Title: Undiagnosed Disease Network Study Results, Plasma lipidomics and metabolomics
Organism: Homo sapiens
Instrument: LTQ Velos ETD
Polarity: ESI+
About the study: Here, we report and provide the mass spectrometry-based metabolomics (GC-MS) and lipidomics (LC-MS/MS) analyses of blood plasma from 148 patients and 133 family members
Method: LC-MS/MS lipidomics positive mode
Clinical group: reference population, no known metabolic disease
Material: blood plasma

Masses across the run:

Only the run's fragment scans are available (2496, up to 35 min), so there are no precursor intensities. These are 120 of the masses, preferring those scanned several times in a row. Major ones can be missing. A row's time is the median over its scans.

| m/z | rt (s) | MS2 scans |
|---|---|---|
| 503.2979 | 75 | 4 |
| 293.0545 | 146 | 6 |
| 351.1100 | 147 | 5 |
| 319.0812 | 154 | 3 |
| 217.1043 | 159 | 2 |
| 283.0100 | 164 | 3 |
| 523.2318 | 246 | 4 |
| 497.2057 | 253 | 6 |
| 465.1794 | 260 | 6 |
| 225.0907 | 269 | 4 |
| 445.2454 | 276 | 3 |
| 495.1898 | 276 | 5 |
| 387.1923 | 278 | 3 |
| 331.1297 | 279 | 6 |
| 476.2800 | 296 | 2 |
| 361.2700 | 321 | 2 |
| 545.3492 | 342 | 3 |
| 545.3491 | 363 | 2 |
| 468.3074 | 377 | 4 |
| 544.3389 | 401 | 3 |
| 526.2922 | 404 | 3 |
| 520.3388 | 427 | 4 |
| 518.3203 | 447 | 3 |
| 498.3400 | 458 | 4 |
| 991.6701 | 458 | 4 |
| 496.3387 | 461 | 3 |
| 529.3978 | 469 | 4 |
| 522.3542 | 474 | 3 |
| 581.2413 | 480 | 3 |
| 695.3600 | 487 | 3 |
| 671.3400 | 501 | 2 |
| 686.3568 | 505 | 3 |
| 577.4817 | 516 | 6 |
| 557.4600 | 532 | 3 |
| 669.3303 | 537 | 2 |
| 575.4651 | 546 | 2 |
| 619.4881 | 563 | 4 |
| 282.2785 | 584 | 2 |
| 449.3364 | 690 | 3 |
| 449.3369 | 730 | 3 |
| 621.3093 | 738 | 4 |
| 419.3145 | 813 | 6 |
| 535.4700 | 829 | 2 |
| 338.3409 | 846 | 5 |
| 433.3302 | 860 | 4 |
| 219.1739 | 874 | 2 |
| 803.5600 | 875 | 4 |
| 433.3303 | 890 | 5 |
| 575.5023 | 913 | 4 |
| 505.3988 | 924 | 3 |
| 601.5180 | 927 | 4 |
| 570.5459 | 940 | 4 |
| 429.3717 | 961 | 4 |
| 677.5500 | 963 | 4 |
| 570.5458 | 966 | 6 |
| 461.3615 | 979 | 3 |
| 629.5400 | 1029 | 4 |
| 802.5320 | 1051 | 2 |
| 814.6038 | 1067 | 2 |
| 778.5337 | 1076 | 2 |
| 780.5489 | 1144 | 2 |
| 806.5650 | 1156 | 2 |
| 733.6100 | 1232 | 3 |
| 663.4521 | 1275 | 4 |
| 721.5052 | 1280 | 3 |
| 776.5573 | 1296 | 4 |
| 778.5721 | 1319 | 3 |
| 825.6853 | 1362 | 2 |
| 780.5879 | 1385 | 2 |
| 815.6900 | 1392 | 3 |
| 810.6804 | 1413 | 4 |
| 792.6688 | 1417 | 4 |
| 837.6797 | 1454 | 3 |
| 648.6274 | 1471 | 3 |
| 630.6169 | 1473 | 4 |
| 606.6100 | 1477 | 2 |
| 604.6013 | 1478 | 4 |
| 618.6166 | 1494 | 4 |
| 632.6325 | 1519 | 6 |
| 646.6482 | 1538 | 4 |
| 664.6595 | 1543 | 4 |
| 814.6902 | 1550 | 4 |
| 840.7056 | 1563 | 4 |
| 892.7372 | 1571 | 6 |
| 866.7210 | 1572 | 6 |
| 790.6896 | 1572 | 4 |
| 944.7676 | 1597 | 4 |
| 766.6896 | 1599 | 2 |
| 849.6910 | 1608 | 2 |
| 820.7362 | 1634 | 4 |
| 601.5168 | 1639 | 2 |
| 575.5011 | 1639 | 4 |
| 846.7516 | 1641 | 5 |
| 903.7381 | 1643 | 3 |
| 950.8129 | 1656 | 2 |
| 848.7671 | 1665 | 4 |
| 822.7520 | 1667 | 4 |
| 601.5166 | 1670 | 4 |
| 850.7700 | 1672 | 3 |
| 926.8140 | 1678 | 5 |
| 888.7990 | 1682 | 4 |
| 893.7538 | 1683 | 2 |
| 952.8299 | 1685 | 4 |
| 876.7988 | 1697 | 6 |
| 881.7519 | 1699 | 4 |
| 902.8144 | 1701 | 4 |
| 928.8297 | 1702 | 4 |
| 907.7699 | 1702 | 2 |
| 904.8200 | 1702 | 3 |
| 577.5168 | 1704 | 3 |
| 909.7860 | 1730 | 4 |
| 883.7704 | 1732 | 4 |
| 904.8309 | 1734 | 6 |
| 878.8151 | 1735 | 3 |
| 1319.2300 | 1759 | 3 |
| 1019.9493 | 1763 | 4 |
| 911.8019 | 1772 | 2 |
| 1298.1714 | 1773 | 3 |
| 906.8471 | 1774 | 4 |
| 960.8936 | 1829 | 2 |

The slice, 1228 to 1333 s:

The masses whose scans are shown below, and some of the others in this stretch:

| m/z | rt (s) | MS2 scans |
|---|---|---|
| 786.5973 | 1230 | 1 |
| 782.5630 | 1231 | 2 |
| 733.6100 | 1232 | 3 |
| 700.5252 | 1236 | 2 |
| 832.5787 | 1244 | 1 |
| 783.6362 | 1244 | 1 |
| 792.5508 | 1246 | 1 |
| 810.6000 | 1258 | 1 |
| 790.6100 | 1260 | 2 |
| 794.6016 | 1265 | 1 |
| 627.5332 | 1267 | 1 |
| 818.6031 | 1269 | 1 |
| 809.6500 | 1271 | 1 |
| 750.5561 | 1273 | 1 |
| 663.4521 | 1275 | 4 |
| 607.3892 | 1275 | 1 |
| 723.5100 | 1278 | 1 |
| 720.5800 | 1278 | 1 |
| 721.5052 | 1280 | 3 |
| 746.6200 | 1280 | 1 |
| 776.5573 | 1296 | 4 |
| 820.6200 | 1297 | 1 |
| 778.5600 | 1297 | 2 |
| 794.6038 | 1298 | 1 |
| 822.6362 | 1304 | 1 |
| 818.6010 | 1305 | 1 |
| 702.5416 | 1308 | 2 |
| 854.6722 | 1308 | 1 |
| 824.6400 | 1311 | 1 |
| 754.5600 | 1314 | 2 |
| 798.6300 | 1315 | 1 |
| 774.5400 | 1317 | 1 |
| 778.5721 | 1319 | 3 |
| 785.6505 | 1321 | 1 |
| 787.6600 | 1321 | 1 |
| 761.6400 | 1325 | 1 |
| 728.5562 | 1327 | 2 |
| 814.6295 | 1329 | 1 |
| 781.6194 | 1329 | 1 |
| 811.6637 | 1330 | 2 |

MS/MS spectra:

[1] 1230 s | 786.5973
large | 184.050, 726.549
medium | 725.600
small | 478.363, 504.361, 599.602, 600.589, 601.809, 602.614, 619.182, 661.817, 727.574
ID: Ion formula probably C44H85NO8P+. This scan alone may not settle the call.

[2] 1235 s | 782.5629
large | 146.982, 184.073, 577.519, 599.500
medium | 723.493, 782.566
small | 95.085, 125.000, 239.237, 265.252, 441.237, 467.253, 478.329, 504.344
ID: [M+Na]+ of PC 34:1, C42H82NO8P. Confidence 0.97.
Peak formulas, by exact mass:
  782.566 C42H82NNaO8P+ precursor
  723.493 C39H73NaO8P+ (C3H9N lost)
  577.519 C37H69O4+
  467.253 C23H41NaO6P+
  146.982 C2H5NaO4P+

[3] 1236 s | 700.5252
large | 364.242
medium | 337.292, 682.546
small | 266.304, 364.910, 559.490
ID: Ion formula probably C39H75NO7P+. This scan alone may not settle the call.

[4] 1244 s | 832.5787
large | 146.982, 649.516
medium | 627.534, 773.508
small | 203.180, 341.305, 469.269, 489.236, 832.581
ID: Tentatively the lipid PC 38:4 (C46H84NO8P, [M+Na]+). Confidence 0.50.
Peak formulas, by exact mass:
  832.581 C46H84NNaO8P+ precursor
  773.508 C43H75NaO8P+ (C3H9N lost)
  341.305 C21H41O3+
  146.982 C2H5NaO4P+

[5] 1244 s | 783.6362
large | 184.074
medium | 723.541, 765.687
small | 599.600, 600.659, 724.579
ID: Lipid: SM 40:3;O2 (C45H87N2O6P, [M+H]+). Only the total of carbons and double bonds is known.

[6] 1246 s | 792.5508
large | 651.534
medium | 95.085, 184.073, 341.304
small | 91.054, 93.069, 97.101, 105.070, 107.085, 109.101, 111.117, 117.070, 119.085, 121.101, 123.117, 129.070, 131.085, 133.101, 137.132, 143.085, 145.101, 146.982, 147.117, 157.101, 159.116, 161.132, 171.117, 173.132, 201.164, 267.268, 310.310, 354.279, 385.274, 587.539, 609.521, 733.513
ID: Composition C45H79NO8P+; not identified further. Confidence 1.00. Class: Glycerophospholipids.
Peak formulas, by exact mass:
  733.513 C43H74O7P+ (C2H5NO lost)
  651.534 C43H71O4+
  385.274 C25H37O3+
  354.279 C24H36NO+
  341.304 C21H41O3+
  267.268 C18H35O+
  184.073 C5H15NO4P+
  159.116 C12H15+
  145.101 C11H13+
  133.101 C10H13+
  131.085 C10H11+
  123.117 C9H15+
  119.085 C9H11+
  117.070 C9H9+
  109.101 C8H13+
  105.070 C8H9+
  97.101 C7H13+
  95.085 C7H11+
  93.069 C7H9+
  91.054 C7H7+

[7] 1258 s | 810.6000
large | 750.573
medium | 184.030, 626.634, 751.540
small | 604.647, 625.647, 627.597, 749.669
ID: Ion formula probably C46H85NO8P+.

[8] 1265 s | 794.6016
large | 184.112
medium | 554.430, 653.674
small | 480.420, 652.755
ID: Ion formula probably C46H85NO7P+. This scan alone may not settle the call. Confidence 0.74.
Peak formulas, by exact mass:
  184.112 C13H14N+

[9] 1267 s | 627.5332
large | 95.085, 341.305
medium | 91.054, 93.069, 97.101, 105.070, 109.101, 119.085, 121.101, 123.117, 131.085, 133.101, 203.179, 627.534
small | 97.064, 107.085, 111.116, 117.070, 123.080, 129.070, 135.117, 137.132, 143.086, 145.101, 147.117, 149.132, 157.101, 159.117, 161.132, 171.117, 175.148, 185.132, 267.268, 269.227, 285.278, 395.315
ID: C41H71O4+; most likely C41H72O5 as [M+H-H2O]+. No structure assigned. Confidence 0.95. Class: Glycerolipids.
Peak formulas, by exact mass:
  627.534 C41H71O4+ precursor
  395.315 C24H43O4+
  341.305 C21H41O3+
  269.227 C20H29+
  267.268 C18H35O+
  203.179 C15H23+
  171.117 C13H15+
  161.132 C12H17+
  157.101 C12H13+
  147.117 C11H15+
  145.101 C11H13+
  143.086 C11H11+
  137.132 C10H17+
  135.117 C10H15+
  133.101 C10H13+
  131.085 C10H11+
  129.070 C10H9+
  123.117 C9H15+
  121.101 C9H13+
  119.085 C9H11+
  117.070 C9H9+
  111.116 C8H15+
  109.101 C8H13+
  107.085 C8H11+
  105.070 C8H9+
  97.101 C7H13+
  97.064 C6H9O+
  95.085 C7H11+
  93.069 C7H9+
  91.054 C7H7+

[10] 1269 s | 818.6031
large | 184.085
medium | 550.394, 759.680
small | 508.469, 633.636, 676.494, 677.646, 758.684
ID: Ion formula probably C48H85NO7P+. This scan alone may not settle the call. Confidence 0.79.

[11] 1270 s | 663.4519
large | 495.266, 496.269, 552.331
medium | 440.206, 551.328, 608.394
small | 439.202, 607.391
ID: [M+H]+ of C42H63O4P, probably Tris(2,4-di-tert-butylphenyl)phosphate, CC(C)(C)c1ccc(OP(=O)(Oc2ccc(C(C)(C)C)cc2C(C)(C)C)Oc2ccc(C(C)(C)C)cc2C(C)(C)C)c(C(C)(C)C)c1.

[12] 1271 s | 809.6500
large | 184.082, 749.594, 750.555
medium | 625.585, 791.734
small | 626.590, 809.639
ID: Ion formula probably C47H90N2O6P+. This scan alone may not settle the call.

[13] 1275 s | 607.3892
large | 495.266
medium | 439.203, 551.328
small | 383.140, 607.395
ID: C38H56O4P+; most likely C38H55O4P as [M+H]+. No structure assigned. Confidence 0.88. Class: Organic phosphoric acids and derivatives.
Candidates for C38H55O4P [M+H]+, with the chance of each:
  0.16 CC(C)(C)c1ccc(OP(=O)(Oc2ccc(C(C)(C)C)cc2C(C)(C)C)Oc2ccc(C(C)(C)C)cc2C(C)(C)C)cc1 (in silico)
  0.04 (2-tert-butylphenyl) bis(2,4-ditert-butylphenyl) phosphate, CC(C)(C)c1ccc(OP(=O)(Oc2ccccc2C(C)(C)C)Oc2ccc(C(C)(C)C)cc2C(C)(C)C)c(C(C)(C)C)c1
  0.80 other
Peak formulas, by exact mass:
  607.395 C38H56O4P+ precursor
  551.328 C34H48O4P+ (C4H8 lost)
  495.266 C30H40O4P+
  439.203 C26H32O4P+
  383.140 C22H24O4P+

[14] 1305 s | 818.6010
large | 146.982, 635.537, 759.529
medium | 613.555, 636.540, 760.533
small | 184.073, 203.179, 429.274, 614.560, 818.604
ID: C46H86NNaO7P+; most likely C46H86NO7P as [M+Na]+. No structure assigned. Confidence 0.98. Class: Glycerophospholipids.
Peak formulas, by exact mass:
  818.604 C46H86NNaO7P+ precursor
  759.529 C43H77NaO7P+ (C3H9N lost)
  613.555 C41H73O3+
  146.982 C2H5NaO4P+

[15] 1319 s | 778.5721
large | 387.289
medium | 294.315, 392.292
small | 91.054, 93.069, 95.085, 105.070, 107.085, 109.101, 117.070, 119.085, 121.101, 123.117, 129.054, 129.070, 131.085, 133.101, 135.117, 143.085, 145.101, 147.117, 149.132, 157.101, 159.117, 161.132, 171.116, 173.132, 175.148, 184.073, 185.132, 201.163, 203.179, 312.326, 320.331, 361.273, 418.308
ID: Composition C45H81NO7P+; not identified further. Confidence 1.00. Class: Glycerophospholipids.
Peak formulas, by exact mass:
  418.308 C22H45NO4P+
  392.292 C20H43NO4P+
  387.289 C25H39O3+
  361.273 C23H37O3+
  294.315 C20H40N+
  133.101 C10H13+
  131.085 C10H11+
  121.101 C9H13+
  119.085 C9H11+
  107.085 C8H11+
  105.070 C8H9+
  95.085 C7H11+
  93.069 C7H9+
  91.054 C7H7+

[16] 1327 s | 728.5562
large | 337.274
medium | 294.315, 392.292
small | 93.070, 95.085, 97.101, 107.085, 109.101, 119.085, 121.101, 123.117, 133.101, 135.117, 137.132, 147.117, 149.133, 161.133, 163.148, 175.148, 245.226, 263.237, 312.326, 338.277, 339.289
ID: Composition C41H79NO7P+; not identified further. Confidence 1.00. Class: Glycerophospholipids.
Peak formulas, by exact mass:
  392.292 C20H43NO4P+
  337.274 C21H37O3+
  294.315 C20H40N+
  95.085 C7H11+

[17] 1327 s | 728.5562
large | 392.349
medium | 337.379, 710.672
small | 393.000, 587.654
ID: Composition C41H79NO7P+; not identified further. This scan alone may not settle the call.

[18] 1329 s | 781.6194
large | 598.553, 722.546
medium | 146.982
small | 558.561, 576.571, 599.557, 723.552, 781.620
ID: C43H87N2NaO6P+; most likely C43H87N2O6P as [M+Na]+. No structure assigned. Confidence 0.95. Class: Sphingolipids.
Peak formulas, by exact mass:
  781.620 C43H87N2NaO6P+ precursor
  722.546 C40H78NNaO6P+ (C3H9N lost)
  146.982 C2H5NaO4P+

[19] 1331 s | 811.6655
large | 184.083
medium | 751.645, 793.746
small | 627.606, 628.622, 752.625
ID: Tentatively the lipid SM 42:3;O2 (C47H91N2O6P, [M+H]+). Confidence 0.53.
Peak formulas, by exact mass:
  751.645 C45H88N2O4P+ (C2H4O2 lost)
  184.083 C8H12N2O3+•

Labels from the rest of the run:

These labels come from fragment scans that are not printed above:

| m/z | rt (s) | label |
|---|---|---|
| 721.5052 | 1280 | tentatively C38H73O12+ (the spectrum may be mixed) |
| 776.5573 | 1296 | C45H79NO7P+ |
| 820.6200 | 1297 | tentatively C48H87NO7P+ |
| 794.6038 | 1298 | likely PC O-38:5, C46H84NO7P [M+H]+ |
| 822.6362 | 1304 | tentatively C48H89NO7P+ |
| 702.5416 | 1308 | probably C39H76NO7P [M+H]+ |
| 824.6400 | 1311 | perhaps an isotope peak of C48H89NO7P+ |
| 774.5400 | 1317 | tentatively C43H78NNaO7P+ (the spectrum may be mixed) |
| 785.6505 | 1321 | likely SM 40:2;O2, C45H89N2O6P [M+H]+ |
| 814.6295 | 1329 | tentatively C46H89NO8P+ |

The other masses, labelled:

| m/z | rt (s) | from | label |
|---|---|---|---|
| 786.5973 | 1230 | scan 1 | tentatively C44H85NO8P+ |
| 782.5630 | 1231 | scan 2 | PC 34:1, C42H82NO8P [M+Na]+ |
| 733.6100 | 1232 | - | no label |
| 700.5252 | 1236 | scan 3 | tentatively C39H75NO7P+ |
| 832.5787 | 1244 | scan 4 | tentatively PC 38:4, C46H84NO8P [M+Na]+ |
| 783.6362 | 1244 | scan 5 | SM 40:3;O2, C45H87N2O6P [M+H]+ |
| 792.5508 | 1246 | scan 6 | C45H79NO8P+ |
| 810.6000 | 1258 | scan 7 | tentatively C46H85NO8P+ |
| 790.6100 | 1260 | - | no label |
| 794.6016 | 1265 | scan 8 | tentatively C46H85NO7P+ |
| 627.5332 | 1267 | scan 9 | probably C41H72O5 [M+H-H2O]+ |
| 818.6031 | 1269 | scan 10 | tentatively C48H85NO7P+ |
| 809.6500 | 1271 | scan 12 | tentatively C47H90N2O6P+ |
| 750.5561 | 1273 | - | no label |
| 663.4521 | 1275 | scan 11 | likely Tris(2,4-di-tert-butylphenyl)phosphate, C42H63O4P [M+H]+, usually a lab contaminant |
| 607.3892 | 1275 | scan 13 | probably C38H55O4P [M+H]+ |
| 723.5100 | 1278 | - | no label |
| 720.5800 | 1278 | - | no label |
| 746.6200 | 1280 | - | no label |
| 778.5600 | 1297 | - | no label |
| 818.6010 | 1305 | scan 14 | probably C46H86NO7P [M+Na]+ |
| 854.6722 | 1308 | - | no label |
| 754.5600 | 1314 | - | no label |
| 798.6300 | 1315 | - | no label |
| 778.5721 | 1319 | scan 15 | C45H81NO7P+ |
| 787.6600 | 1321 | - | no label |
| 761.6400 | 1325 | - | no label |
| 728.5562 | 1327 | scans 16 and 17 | C41H79NO7P+ |
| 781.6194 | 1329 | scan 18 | probably C43H87N2O6P [M+Na]+ |
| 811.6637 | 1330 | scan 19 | tentatively SM 42:3;O2, C47H91N2O6P [M+H]+ |